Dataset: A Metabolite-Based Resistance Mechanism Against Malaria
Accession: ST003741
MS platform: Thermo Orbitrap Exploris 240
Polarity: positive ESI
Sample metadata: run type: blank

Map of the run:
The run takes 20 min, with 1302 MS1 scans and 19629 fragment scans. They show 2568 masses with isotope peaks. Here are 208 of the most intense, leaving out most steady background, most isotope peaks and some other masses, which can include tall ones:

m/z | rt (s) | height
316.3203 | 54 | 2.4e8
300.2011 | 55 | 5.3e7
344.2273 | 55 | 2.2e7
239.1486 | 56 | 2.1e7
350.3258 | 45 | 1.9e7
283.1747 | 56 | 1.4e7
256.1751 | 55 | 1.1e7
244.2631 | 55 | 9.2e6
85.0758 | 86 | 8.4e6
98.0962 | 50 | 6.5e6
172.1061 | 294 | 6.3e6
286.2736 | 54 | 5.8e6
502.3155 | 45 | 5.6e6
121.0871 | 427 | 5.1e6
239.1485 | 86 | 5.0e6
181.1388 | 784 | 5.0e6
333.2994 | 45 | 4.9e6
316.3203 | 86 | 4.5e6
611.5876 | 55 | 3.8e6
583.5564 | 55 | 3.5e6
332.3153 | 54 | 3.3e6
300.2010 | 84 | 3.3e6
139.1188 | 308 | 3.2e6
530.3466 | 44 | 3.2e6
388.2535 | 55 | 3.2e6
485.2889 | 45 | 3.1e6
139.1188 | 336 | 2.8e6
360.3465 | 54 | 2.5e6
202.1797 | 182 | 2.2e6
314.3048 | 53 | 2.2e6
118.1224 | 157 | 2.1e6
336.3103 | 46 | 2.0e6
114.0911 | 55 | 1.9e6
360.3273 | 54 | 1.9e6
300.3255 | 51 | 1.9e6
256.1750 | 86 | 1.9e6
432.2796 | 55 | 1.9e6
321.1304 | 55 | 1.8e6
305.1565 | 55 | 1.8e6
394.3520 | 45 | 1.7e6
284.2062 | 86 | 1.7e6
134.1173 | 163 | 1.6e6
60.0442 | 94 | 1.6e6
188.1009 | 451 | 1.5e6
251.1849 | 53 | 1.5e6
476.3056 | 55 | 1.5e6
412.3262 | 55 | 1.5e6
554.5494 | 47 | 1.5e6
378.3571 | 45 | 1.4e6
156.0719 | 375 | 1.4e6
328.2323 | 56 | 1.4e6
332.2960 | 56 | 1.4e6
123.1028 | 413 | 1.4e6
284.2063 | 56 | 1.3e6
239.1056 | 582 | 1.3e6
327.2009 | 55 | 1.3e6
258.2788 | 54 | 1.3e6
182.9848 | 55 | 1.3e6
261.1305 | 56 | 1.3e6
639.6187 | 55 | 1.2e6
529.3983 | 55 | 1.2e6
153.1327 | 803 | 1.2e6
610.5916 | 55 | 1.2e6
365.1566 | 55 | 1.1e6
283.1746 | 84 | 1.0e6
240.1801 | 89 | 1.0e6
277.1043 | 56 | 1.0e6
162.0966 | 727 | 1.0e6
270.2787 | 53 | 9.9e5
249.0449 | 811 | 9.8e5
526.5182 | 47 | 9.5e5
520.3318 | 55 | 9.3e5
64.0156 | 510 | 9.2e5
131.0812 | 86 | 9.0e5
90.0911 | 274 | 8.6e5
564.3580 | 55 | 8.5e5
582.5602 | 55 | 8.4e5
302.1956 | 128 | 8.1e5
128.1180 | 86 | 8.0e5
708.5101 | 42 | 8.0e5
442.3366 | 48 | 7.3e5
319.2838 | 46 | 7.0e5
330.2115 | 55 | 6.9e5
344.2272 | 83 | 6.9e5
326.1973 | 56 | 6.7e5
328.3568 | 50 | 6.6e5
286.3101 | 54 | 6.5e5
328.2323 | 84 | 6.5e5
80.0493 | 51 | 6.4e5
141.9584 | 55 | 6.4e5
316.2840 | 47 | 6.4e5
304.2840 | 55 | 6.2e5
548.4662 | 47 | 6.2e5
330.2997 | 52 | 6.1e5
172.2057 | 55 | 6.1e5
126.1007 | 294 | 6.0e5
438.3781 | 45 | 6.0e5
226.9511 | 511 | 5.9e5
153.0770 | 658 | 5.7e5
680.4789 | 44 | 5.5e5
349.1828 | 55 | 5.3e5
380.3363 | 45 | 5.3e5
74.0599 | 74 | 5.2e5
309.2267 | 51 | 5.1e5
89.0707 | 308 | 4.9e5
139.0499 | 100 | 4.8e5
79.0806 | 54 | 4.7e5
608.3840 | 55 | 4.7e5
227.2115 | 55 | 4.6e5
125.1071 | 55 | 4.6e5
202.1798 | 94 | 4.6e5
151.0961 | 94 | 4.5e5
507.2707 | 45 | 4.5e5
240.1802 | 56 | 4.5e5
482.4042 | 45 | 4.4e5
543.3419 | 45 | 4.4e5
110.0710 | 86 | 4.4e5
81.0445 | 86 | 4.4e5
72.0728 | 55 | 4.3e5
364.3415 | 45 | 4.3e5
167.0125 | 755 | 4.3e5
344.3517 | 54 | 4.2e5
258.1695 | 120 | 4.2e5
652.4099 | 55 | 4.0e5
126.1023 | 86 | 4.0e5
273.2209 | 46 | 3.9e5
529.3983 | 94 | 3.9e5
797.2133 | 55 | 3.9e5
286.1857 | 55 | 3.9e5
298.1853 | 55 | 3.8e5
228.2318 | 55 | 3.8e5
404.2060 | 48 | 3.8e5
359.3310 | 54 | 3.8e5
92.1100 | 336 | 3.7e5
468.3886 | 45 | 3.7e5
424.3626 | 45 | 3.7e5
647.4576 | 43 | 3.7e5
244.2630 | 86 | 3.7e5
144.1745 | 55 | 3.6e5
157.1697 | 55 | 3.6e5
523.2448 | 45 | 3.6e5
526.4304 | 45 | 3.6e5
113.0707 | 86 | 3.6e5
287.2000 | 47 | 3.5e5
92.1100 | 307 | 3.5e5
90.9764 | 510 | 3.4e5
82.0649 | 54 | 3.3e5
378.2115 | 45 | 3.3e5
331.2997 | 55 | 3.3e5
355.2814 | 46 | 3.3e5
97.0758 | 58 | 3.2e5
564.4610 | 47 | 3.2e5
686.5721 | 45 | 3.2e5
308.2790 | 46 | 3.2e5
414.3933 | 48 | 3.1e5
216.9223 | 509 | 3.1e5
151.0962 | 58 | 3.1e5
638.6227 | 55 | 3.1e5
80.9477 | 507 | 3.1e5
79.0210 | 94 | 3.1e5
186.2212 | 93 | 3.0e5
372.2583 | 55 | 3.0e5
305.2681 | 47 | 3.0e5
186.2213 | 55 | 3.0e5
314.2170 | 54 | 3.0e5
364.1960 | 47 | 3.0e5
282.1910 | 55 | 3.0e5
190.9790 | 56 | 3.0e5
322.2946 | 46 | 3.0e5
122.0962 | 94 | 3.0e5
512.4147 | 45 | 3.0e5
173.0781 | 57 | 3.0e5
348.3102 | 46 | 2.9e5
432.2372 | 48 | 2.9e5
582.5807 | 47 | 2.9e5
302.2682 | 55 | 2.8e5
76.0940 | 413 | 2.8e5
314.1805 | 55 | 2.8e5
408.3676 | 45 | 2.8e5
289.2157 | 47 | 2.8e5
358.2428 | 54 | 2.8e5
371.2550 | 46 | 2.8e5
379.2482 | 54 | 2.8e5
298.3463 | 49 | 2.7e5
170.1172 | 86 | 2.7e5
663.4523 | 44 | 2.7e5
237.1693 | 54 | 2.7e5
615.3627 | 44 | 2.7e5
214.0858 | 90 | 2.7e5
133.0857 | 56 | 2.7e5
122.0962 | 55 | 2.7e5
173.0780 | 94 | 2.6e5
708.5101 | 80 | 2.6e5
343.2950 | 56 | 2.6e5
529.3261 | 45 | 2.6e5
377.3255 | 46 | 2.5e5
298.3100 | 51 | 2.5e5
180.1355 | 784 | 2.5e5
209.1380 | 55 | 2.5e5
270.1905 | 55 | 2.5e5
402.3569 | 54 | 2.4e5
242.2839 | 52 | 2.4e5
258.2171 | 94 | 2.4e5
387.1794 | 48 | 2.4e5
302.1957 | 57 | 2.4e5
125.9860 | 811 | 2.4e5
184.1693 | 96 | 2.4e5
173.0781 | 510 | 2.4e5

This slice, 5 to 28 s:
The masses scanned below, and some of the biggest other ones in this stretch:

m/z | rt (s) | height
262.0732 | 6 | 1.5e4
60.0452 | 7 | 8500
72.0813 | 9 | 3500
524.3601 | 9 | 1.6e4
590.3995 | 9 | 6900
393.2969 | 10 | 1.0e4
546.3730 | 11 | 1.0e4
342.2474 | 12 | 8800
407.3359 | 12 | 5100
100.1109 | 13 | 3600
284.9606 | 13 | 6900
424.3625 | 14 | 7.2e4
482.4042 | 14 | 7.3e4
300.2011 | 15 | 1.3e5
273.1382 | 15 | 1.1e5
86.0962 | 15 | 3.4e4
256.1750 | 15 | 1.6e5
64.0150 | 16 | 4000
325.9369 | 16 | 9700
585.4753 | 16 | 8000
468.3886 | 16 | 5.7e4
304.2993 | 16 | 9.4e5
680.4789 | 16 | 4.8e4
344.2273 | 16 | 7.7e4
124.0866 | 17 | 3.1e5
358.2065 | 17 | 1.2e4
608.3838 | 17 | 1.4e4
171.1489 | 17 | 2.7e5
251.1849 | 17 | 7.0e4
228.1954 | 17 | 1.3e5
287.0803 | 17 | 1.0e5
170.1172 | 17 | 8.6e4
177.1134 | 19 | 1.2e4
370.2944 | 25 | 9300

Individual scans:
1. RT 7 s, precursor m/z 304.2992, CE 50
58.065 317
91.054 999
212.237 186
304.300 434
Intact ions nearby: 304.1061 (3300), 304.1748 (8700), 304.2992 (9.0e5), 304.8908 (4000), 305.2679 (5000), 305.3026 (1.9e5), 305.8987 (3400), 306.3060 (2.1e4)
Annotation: Benzododecinium, CCCCCCCCCCCC[N+](C)(C)Cc1ccccc1 or a close isomer (C21H38N, [M]+). (p = 0.97).
Annotated peaks:
  58.065 C3H8N+
  91.054 C7H7+
  212.237 C14H30N+ loss of C7H8
  304.300 precursor

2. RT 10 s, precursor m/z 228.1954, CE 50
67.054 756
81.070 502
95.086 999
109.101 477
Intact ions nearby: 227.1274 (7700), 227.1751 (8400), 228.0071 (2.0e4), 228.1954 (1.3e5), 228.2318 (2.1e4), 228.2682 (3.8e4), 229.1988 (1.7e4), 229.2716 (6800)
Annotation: Composition C13H26NO2+; not identified further. (p = 1.00).
Annotated peaks:
  67.054 C5H7+
  81.070 C6H9+
  95.086 C7H11+
  109.101 C8H13+

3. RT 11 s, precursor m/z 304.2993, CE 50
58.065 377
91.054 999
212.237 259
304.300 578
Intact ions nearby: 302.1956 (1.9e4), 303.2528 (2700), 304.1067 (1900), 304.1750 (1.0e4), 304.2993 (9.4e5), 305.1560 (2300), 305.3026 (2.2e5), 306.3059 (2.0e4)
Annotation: Benzododecinium, CCCCCCCCCCCC[N+](C)(C)Cc1ccccc1 or a close isomer (C21H38N, [M]+). (p = 0.97). Class: Benzene and substituted derivatives.
Annotated peaks:
  58.065 C3H8N+
  91.054 C7H7+
  212.237 C14H30N+ loss of C7H8
  304.300 precursor

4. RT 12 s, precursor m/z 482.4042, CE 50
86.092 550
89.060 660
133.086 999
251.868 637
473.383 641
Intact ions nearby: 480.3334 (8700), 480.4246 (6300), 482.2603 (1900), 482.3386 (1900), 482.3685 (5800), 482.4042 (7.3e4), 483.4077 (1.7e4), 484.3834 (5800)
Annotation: Composition C25H56NO7+; not identified further. A better scan would help confirm this. Much of the strong signal is not assigned to this ion.

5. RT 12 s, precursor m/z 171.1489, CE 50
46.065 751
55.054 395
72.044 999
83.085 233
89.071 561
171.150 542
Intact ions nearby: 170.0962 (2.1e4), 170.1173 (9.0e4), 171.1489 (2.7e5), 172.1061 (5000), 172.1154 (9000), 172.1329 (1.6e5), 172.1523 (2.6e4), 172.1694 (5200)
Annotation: Best structure, with high confidence: 3-Cyclohexyl-1,1-dimethylurea, CN(C)C(=O)NC1CCCCC1 (C9H18N2O, [M+H]+). (p = 0.92).
Annotated peaks:
  46.065 C2H8N+
  55.054 C4H7+
  72.044 C3H6NO+ loss of C6H13N
  83.085 C6H11+ (piece *C1CCCCC1)
  89.071 C3H9N2O+ loss of C6H10
  171.150 precursor
Possible structures for C9H18N2O [M+H]+ (probability):
  3-Cyclohexyl-1,1-dimethylurea, CN(C)C(=O)NC1CCCCC1 0.92
  other 0.08

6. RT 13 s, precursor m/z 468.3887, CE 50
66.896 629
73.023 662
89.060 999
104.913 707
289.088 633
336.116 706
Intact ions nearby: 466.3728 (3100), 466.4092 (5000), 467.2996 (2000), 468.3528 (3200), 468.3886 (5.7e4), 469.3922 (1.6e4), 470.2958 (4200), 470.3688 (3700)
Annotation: Tentative composition C24H54NO7+. A better scan would help confirm this. Much of the strong signal is not assigned to this ion.

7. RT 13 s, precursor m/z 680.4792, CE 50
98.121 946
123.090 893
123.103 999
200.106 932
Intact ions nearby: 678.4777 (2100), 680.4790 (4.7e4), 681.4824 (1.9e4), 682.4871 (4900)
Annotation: Composition C42H67NO4P+; not identified further. Another ion of the same compound would help confirm this.

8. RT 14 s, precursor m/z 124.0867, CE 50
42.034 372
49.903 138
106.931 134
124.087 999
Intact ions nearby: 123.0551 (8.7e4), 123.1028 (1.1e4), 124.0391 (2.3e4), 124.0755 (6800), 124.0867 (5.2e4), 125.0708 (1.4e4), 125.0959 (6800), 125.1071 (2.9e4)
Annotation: C6H10N3+; most likely C6H9N3 as [M+H]+. No structure assigned. (p = 0.71).
Annotated peaks:
  42.034 C2H4N+ loss of C4H6N2
  124.087 precursor
Possible structures for C6H9N3 [M+H]+ (probability):
  benzene-1,3,5-triamine, Nc1cc(N)cc(N)c1 0.25
  other 0.75

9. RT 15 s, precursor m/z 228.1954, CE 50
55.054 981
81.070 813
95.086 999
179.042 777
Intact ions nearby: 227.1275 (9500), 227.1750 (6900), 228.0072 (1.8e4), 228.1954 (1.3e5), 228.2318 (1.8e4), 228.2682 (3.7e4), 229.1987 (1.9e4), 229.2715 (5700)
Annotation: Composition C13H26NO2+; not identified further. (p = 1.00).
Annotated peaks:
  55.054 C4H7+
  81.070 C6H9+
  95.086 C7H11+

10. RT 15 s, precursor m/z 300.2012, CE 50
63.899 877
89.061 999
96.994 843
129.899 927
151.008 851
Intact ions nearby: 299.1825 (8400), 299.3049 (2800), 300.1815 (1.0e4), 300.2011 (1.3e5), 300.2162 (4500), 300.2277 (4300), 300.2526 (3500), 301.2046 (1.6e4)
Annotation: Composition C12H30NO7+; not identified further. A better scan would help confirm this. Much of the strong signal is not assigned to this ion.

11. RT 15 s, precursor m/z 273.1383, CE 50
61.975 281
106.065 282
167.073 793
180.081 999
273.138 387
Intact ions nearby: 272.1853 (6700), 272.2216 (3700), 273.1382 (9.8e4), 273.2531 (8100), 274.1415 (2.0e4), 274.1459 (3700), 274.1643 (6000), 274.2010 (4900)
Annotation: C19H17N2+; most likely C19H16N2 as [M+H]+. No structure assigned. (p = 0.87).
Annotated peaks:
  106.065 C7H8N+
  167.073 C12H9N+•
  180.081 C13H10N+ loss of C6H7N
  273.138 precursor

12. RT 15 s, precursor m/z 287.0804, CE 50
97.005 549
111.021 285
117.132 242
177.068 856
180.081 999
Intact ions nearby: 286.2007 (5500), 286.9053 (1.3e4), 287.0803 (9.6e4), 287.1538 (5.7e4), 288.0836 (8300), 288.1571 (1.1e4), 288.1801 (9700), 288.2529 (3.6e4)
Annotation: Tentative composition C9H21O6P2+. A better scan would help confirm this. (p = 0.70).
Annotated peaks:
  97.005 CH6O3P+
  111.021 C2H8O3P+
  177.068 C7H14O3P+
Possible structures for C9H20O6P2 [M+H]+ (probability):
  CCC1(COP(C)(=O)OC)COP(C)(=O)OC1 0.33
  other 0.67

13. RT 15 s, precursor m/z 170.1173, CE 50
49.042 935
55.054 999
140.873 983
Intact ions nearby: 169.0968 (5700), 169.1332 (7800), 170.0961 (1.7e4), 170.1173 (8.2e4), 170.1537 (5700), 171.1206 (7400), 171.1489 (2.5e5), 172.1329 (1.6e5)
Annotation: Composition C9H16NO2+; not identified further.

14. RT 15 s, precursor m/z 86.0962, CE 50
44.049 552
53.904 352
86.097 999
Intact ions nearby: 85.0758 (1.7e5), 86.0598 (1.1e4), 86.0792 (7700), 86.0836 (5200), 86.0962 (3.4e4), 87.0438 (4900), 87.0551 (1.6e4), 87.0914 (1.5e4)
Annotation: Composition C5H12N+; not identified further. May be an in-source fragment. (p = 0.95).
Annotated peaks:
  44.049 C2H6N+ loss of C3H6
  86.097 precursor

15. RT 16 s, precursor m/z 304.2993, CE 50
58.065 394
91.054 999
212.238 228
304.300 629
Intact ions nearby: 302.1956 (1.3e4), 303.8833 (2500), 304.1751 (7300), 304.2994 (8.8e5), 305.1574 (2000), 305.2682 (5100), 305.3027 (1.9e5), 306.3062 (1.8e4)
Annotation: Benzododecinium, CCCCCCCCCCCC[N+](C)(C)Cc1ccccc1 or a close isomer (C21H38N, [M]+). (p = 0.97).
Annotated peaks:
  58.065 C3H8N+
  91.054 C7H7+
  212.238 C14H30N+ loss of C7H8
  304.300 precursor

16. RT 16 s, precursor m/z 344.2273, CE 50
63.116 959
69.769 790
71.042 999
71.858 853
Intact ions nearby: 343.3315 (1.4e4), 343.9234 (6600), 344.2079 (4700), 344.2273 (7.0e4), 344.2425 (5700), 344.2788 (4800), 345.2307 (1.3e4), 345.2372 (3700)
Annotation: Tentative composition C14H34NO8+. A better scan would help confirm this. Much of the strong signal is not assigned to this ion.

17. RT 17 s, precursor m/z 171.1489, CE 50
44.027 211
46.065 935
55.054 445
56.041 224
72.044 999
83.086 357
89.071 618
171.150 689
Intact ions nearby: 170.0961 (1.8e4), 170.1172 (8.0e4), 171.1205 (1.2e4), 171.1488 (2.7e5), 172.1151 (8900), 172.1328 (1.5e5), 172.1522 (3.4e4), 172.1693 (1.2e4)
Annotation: Best structure, with high confidence: 3-Cyclohexyl-1,1-dimethylurea, CN(C)C(=O)NC1CCCCC1 (C9H18N2O, [M+H]+). (p = 0.92).
Annotated peaks:
  46.065 C2H8N+
  55.054 C4H7+
  72.044 C3H6NO+ loss of C6H13N
  83.086 C6H11+ (piece *C1CCCCC1)
  89.071 C3H9N2O+ loss of C6H10
  171.150 precursor
Possible structures for C9H18N2O [M+H]+ (probability):
  3-Cyclohexyl-1,1-dimethylurea, CN(C)C(=O)NC1CCCCC1 0.92
  other 0.08

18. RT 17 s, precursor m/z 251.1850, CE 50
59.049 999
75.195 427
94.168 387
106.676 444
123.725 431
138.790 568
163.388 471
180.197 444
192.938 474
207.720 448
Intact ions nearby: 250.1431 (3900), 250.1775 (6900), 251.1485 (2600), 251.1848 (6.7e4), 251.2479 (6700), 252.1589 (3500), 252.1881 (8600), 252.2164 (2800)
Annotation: Tentative composition C12H27O5+. Much of the strong signal is not assigned to this ion.

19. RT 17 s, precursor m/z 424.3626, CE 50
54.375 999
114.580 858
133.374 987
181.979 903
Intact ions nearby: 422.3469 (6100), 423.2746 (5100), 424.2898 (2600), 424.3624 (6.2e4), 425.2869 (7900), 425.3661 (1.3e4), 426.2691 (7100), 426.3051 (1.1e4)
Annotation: Tentative composition C22H50NO6+. A better scan would help confirm this. Much of the strong signal is not assigned to this ion.

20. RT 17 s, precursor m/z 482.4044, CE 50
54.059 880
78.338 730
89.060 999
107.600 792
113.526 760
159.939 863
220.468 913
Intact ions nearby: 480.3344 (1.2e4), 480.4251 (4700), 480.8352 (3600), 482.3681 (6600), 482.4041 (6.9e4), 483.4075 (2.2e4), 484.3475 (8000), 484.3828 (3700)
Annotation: Composition C25H56NO7+; not identified further. A better scan would help confirm this. Much of the strong signal is not assigned to this ion.

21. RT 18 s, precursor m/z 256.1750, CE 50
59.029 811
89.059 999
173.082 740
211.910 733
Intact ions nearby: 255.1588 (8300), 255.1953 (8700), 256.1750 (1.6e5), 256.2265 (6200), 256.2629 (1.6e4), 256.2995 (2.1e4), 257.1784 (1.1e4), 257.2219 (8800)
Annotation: Tentative composition C10H26NO6+. Another ion of the same compound would help confirm this. Much of the strong signal is not assigned to this ion.

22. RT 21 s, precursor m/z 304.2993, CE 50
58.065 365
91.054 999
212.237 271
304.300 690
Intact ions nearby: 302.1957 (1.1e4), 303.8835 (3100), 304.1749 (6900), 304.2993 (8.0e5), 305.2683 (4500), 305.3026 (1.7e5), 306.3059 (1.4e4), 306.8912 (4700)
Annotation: Composition C21H38N+; not identified further. (p = 1.00).
Annotated peaks:
  58.065 C3H8N+
  91.054 C7H7+
  212.237 C14H30N+ loss of C7H8
  304.300 precursor

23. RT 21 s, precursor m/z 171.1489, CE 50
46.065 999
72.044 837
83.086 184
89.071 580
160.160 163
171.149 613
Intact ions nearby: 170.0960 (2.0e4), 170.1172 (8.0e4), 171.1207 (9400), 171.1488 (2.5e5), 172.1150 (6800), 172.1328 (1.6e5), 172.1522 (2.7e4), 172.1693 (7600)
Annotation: Best structure, with high confidence: 3-Cyclohexyl-1,1-dimethylurea, CN(C)C(=O)NC1CCCCC1 (C9H18N2O, [M+H]+). (p = 0.91).
Annotated peaks:
  46.065 C2H8N+
  72.044 C3H6NO+ loss of C6H13N
  83.086 C6H11+ (piece *C1CCCCC1)
  89.071 C3H9N2O+ loss of C6H10
  171.149 precursor
Possible structures for C9H18N2O [M+H]+ (probability):
  3-Cyclohexyl-1,1-dimethylurea, CN(C)C(=O)NC1CCCCC1 0.91
  other 0.09

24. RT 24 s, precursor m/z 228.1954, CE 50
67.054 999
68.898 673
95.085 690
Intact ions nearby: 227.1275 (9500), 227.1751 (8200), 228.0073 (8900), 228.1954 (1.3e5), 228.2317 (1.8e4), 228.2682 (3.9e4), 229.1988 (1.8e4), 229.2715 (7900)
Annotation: Composition C13H26NO2+; not identified further. (p = 0.98).
Annotated peaks:
  67.054 C5H7+
  95.085 C7H11+

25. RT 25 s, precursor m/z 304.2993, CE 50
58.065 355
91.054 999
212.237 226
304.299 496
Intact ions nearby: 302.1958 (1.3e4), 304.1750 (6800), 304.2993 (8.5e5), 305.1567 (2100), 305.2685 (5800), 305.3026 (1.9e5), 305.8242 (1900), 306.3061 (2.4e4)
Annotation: Benzododecinium, CCCCCCCCCCCC[N+](C)(C)Cc1ccccc1 or a close isomer (C21H38N, [M]+). (p = 0.97).
Annotated peaks:
  58.065 C3H8N+
  91.054 C7H7+
  212.237 C14H30N+ loss of C7H8
  304.299 precursor

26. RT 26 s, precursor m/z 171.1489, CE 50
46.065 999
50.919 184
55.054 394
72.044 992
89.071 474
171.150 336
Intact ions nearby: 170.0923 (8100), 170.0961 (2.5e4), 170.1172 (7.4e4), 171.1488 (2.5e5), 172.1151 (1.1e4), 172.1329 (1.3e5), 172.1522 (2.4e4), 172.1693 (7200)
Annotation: C9H19N2O+; most likely C9H18N2O as [M+H]+. No structure assigned. (p = 0.99). Class: Organic carbonic acids and derivatives.
Annotated peaks:
  46.065 C2H8N+
  55.054 C4H7+
  72.044 C3H6NO+ loss of C6H13N
  89.071 C3H9N2O+ loss of C6H10
  171.150 precursor
Possible structures for C9H18N2O [M+H]+ (probability):
  3-Cyclohexyl-1,1-dimethylurea, CN(C)C(=O)NC1CCCCC1 0.19
  other 0.81

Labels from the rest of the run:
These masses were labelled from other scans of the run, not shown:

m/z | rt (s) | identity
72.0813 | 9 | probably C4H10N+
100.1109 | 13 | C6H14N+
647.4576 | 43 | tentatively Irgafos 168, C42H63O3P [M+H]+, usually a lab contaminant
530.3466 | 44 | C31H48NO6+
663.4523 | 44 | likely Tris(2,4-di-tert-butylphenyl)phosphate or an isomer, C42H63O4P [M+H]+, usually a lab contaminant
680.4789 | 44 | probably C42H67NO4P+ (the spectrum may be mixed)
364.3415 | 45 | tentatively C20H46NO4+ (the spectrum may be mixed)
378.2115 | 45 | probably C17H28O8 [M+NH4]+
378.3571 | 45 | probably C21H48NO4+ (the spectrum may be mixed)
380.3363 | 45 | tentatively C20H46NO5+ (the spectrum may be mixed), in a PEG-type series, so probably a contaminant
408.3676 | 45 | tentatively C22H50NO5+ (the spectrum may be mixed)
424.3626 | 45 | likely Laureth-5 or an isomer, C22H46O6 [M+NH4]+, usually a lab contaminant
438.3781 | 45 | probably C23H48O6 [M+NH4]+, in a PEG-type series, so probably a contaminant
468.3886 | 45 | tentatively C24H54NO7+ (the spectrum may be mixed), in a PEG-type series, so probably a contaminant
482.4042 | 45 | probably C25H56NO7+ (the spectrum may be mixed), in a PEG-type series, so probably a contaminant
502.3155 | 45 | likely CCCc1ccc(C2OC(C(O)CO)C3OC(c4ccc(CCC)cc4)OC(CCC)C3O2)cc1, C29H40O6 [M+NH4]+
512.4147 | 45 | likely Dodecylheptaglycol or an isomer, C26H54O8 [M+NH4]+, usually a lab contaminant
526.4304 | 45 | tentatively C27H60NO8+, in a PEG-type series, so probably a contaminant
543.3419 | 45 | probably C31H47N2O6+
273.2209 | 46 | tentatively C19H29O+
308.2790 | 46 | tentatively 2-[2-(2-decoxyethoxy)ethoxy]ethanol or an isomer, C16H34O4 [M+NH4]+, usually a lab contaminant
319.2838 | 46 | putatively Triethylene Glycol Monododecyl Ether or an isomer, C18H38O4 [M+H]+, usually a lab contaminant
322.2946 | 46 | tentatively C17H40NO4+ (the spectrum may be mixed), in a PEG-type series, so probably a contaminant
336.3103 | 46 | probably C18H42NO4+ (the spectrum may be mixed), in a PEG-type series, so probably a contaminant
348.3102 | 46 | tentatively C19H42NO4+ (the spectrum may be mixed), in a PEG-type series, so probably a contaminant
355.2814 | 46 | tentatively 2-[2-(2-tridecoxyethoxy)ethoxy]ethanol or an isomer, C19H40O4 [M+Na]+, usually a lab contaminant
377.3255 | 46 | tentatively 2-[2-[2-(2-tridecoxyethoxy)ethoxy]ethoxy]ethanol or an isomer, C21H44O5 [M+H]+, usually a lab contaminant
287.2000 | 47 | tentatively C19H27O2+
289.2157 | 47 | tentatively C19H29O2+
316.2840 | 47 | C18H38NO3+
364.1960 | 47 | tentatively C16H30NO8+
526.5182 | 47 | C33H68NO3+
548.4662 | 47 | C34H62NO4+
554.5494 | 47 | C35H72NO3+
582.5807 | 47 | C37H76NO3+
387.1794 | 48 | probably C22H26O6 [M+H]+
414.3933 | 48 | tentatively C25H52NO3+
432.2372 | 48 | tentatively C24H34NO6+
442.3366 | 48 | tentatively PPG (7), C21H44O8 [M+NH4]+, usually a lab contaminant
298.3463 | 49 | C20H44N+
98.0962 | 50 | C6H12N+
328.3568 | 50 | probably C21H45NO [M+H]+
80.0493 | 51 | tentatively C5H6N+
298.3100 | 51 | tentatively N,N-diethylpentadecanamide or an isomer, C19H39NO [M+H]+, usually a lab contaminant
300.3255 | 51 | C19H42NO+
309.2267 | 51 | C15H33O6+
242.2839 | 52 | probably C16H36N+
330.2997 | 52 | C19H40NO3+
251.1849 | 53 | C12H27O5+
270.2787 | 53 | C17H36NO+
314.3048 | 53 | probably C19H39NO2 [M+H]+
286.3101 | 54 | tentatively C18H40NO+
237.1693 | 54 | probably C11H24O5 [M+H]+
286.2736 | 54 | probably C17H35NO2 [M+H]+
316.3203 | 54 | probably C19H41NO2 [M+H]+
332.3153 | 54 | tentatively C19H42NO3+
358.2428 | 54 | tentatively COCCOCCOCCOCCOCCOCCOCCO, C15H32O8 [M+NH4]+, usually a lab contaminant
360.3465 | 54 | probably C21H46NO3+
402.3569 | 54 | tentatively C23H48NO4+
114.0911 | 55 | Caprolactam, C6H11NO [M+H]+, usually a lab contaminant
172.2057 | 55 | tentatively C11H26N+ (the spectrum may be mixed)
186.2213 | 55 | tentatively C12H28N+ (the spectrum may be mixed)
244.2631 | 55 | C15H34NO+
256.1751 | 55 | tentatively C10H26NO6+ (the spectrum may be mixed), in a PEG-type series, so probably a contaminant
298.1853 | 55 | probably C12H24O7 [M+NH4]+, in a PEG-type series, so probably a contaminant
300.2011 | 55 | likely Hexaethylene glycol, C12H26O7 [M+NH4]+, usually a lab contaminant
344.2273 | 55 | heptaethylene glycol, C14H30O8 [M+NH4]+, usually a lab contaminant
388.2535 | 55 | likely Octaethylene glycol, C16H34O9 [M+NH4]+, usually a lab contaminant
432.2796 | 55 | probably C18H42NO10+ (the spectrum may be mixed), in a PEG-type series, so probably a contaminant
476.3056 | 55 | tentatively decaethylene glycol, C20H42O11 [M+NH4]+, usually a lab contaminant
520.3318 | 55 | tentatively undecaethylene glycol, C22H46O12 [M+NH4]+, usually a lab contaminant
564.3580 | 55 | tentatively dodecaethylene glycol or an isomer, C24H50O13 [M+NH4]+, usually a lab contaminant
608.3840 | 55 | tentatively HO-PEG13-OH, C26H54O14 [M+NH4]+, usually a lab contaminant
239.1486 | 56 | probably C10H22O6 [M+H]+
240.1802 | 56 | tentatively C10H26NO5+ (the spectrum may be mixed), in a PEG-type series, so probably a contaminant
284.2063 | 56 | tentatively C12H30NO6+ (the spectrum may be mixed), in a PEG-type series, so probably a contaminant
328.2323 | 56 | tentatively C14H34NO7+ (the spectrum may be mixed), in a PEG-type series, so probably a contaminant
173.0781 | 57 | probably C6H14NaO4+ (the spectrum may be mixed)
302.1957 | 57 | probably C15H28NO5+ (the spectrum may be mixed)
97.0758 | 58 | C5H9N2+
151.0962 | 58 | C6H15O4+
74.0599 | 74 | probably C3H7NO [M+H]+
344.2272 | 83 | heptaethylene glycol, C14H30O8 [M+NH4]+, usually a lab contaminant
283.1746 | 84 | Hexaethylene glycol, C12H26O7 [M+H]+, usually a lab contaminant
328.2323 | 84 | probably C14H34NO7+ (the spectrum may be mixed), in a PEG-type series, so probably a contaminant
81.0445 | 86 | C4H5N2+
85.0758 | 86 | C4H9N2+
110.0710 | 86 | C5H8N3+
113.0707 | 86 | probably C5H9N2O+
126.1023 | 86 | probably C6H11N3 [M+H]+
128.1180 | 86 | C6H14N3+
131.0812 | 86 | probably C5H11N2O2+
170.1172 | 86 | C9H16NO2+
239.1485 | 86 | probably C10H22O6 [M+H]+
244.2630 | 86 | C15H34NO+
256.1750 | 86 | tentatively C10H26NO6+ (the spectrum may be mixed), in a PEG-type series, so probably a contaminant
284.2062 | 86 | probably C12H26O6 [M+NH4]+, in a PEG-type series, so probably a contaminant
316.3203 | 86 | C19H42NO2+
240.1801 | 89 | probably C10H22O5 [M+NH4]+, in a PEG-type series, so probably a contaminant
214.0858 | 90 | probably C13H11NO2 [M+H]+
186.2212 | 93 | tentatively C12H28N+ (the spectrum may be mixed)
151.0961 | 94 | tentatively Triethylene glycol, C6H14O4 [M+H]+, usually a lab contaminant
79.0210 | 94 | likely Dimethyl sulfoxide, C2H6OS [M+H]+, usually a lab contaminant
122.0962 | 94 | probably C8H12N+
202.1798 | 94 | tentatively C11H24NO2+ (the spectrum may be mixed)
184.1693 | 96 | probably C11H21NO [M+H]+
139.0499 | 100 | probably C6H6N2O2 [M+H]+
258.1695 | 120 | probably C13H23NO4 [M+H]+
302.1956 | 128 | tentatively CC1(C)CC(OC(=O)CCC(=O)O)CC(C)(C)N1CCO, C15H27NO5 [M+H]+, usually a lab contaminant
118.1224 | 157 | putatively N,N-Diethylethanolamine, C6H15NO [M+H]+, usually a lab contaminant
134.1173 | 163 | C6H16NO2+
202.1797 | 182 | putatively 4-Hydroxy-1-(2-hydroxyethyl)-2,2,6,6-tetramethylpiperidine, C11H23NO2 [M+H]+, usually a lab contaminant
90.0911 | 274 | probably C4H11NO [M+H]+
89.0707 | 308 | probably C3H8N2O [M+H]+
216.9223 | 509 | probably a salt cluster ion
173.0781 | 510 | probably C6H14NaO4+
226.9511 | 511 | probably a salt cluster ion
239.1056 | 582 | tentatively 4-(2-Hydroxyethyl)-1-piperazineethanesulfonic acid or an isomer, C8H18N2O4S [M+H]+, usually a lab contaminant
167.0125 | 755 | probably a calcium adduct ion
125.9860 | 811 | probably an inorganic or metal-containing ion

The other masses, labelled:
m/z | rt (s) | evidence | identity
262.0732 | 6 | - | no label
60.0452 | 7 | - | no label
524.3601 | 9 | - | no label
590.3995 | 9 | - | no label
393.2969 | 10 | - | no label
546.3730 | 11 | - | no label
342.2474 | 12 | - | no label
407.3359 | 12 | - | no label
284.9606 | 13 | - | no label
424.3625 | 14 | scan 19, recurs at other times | tentatively C22H50NO6+ (the spectrum may be mixed) (perhaps background, or a peak's tail)
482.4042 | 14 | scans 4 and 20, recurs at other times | probably C25H56NO7+ (the spectrum may be mixed) (perhaps background, or a peak's tail)
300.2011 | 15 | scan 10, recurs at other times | probably C12H30NO7+ (the spectrum may be mixed) (perhaps background, or a peak's tail)
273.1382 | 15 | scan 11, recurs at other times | probably C19H16N2 [M+H]+ (perhaps background, or a peak's tail)
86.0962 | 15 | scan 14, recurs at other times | probably C5H12N+ (perhaps background, or a peak's tail)
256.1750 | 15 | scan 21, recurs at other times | tentatively C10H26NO6+ (the spectrum may be mixed) (perhaps background, or a peak's tail)
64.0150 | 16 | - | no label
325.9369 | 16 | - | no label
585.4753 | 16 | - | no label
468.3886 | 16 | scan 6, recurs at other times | tentatively C24H54NO7+ (the spectrum may be mixed) (perhaps background, or a peak's tail)
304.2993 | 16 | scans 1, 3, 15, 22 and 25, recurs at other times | Benzododecinium or an isomer, C21H38N [M]+, usually a lab contaminant (perhaps background, or a peak's tail)
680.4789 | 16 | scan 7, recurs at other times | probably C42H67NO4P+ (perhaps background, or a peak's tail)
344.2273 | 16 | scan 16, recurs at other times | tentatively C14H34NO8+ (the spectrum may be mixed) (perhaps background, or a peak's tail)
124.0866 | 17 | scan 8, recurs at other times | probably C6H9N3 [M+H]+ (perhaps background, or a peak's tail)
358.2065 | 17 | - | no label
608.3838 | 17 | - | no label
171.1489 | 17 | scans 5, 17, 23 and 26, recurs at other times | 3-Cyclohexyl-1,1-dimethylurea, C9H18N2O [M+H]+ (perhaps background, or a peak's tail)
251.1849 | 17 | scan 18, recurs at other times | tentatively C12H27O5+ (the spectrum may be mixed) (perhaps background, or a peak's tail)
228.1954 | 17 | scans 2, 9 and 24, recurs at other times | C13H26NO2+ (perhaps background, or a peak's tail)
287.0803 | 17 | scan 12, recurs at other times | tentatively C9H21O6P2+ (perhaps background, or a peak's tail)
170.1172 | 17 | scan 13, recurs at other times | probably C9H16NO2+ (perhaps background, or a peak's tail)
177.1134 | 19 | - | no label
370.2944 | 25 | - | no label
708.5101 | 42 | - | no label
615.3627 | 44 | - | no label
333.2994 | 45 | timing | probably [M+H]+ of the molecule that gives 355.2814 (tentatively 2-[2-(2-tridecoxyethoxy)ethoxy]ethanol or an isomer), usually a lab contaminant
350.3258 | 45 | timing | probably [M+NH4]+ of the molecule that gives 355.2814 (tentatively 2-[2-(2-tridecoxyethoxy)ethoxy]ethanol or an isomer), usually a lab contaminant
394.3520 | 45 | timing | probably [M+NH4]+ of the molecule that gives 377.3255 (C21H44O5), usually a lab contaminant
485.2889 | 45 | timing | probably [M+H]+ of the molecule that gives 502.3155 (C29H40O6)
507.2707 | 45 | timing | probably [M+Na]+ of the molecule that gives 502.3155 (C29H40O6)
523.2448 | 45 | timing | probably [M+K]+ of the molecule that gives 502.3155 (C29H40O6)
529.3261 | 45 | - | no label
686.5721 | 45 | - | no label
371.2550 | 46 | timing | probably [M+K]+ of the molecule that gives 355.2814 (tentatively 2-[2-(2-tridecoxyethoxy)ethoxy]ethanol or an isomer), usually a lab contaminant
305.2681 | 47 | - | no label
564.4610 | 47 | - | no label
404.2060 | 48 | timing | probably [M+NH4]+ of the molecule that gives 387.1794 (C22H26O6)
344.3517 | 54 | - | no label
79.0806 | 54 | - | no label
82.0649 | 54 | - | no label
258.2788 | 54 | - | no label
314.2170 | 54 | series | probably a PEG-type polymer or detergent, one of a series 44.026 Da apart in neutral mass
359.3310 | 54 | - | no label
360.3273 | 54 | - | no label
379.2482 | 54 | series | probably a PEG-type polymer or detergent, one of a series 44.026 Da apart in neutral mass
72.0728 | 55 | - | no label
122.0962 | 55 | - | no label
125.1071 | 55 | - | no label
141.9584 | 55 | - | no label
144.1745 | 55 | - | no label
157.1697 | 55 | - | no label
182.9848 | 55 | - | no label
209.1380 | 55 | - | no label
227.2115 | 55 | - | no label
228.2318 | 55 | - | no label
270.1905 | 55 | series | probably a PEG-type polymer or detergent, one of a series 44.026 Da apart in neutral mass
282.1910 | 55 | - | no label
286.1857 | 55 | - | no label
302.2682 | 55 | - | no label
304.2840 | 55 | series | probably a PEG-type polymer or detergent, one of a series 44.026 Da apart in neutral mass
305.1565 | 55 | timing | probably [M+Na]+ of the molecule that gives 300.2011 (likely Hexaethylene glycol), usually a lab contaminant
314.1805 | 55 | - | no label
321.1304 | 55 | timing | probably [M+K]+ of the molecule that gives 300.2011 (likely Hexaethylene glycol), usually a lab contaminant
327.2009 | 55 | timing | probably [M+H]+ of the molecule that gives 344.2273 (heptaethylene glycol), usually a lab contaminant
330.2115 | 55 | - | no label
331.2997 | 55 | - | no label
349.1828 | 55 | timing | probably [M+Na]+ of the molecule that gives 344.2273 (heptaethylene glycol), usually a lab contaminant
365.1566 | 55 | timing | probably [M+K]+ of the molecule that gives 344.2273 (heptaethylene glycol), usually a lab contaminant
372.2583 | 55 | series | probably a PEG-type polymer or detergent, one of a series 44.026 Da apart in neutral mass
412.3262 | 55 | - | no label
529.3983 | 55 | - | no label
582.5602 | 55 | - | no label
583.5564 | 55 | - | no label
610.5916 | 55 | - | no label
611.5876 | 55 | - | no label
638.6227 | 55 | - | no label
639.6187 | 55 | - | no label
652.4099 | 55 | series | probably a PEG-type polymer or detergent, one of a series 44.026 Da apart in neutral mass
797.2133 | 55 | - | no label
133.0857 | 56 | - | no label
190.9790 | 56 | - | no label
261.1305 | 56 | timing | probably [M+Na]+ of the molecule that gives 239.1486 (C10H22O6)
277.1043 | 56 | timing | probably [M+K]+ of the molecule that gives 239.1486 (C10H22O6)
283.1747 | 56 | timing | probably [M+H]+ of the molecule that gives 300.2011 (likely Hexaethylene glycol), usually a lab contaminant
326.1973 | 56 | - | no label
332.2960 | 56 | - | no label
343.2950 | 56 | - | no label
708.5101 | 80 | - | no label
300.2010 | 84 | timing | probably [M+NH4]+ of the molecule that gives 283.1746 (Hexaethylene glycol), usually a lab contaminant
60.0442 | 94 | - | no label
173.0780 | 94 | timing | probably [M+Na]+ of the molecule that gives 151.0961 (tentatively Triethylene glycol), usually a lab contaminant
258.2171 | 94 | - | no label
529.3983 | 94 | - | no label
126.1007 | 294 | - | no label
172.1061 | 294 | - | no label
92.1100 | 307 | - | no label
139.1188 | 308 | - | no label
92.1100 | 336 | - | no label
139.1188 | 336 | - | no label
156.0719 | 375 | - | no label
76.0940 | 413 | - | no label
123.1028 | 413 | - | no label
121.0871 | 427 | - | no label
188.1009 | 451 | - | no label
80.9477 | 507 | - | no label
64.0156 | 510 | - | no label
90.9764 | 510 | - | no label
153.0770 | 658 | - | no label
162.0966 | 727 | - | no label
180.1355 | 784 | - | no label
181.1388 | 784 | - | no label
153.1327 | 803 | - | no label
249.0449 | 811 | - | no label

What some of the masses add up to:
- At 45 s, 4 masses probably come from one molecule, likely CCCc1ccc(C2OC(C(O)CO)C3OC(c4ccc(CCC)cc4)OC(CCC)C3O2)cc1 (C29H40O6): 502.3155 [M+NH4]+, 485.2889 [M+H]+, 507.2707 [M+Na]+ and 523.2448 [M+K]+.
- At 46 s, 4 masses probably come from one molecule, tentatively 2-[2-(2-tridecoxyethoxy)ethoxy]ethanol or an isomer (C19H40O4), usually a lab contaminant: 355.2814 [M+Na]+, 333.2994 [M+H]+, 350.3258 [M+NH4]+ and 371.2550 [M+K]+.
- At 46 s, 2 masses probably come from one molecule, tentatively 2-[2-[2-(2-tridecoxyethoxy)ethoxy]ethoxy]ethanol or an isomer (C21H44O5), usually a lab contaminant: 377.3255 [M+H]+ and 394.3520 [M+NH4]+.
- At 48 s, 2 masses probably come from one molecule, C22H26O6: 387.1794 [M+H]+ and 404.2060 [M+NH4]+.
- At 55 s, 4 masses probably come from one molecule, likely Hexaethylene glycol (C12H26O7), usually a lab contaminant: 300.2011 [M+NH4]+, 283.1747 [M+H]+, 305.1565 [M+Na]+ and 321.1304 [M+K]+.
- At 55 s, 4 masses probably come from one molecule, heptaethylene glycol (C14H30O8), usually a lab contaminant: 344.2273 [M+NH4]+, 327.2009 [M+H]+, 349.1828 [M+Na]+ and 365.1566 [M+K]+.
- At 56 s, 3 masses probably come from one molecule, C10H22O6: 239.1486 [M+H]+, 261.1305 [M+Na]+ and 277.1043 [M+K]+.
- At 84 s, 2 masses probably come from one molecule, Hexaethylene glycol (C12H26O7), usually a lab contaminant: 283.1746 [M+H]+ and 300.2010 [M+NH4]+.
- At 94 s, 2 masses probably come from one molecule, tentatively Triethylene glycol (C6H14O4), usually a lab contaminant: 151.0961 [M+H]+ and 173.0780 [M+Na]+.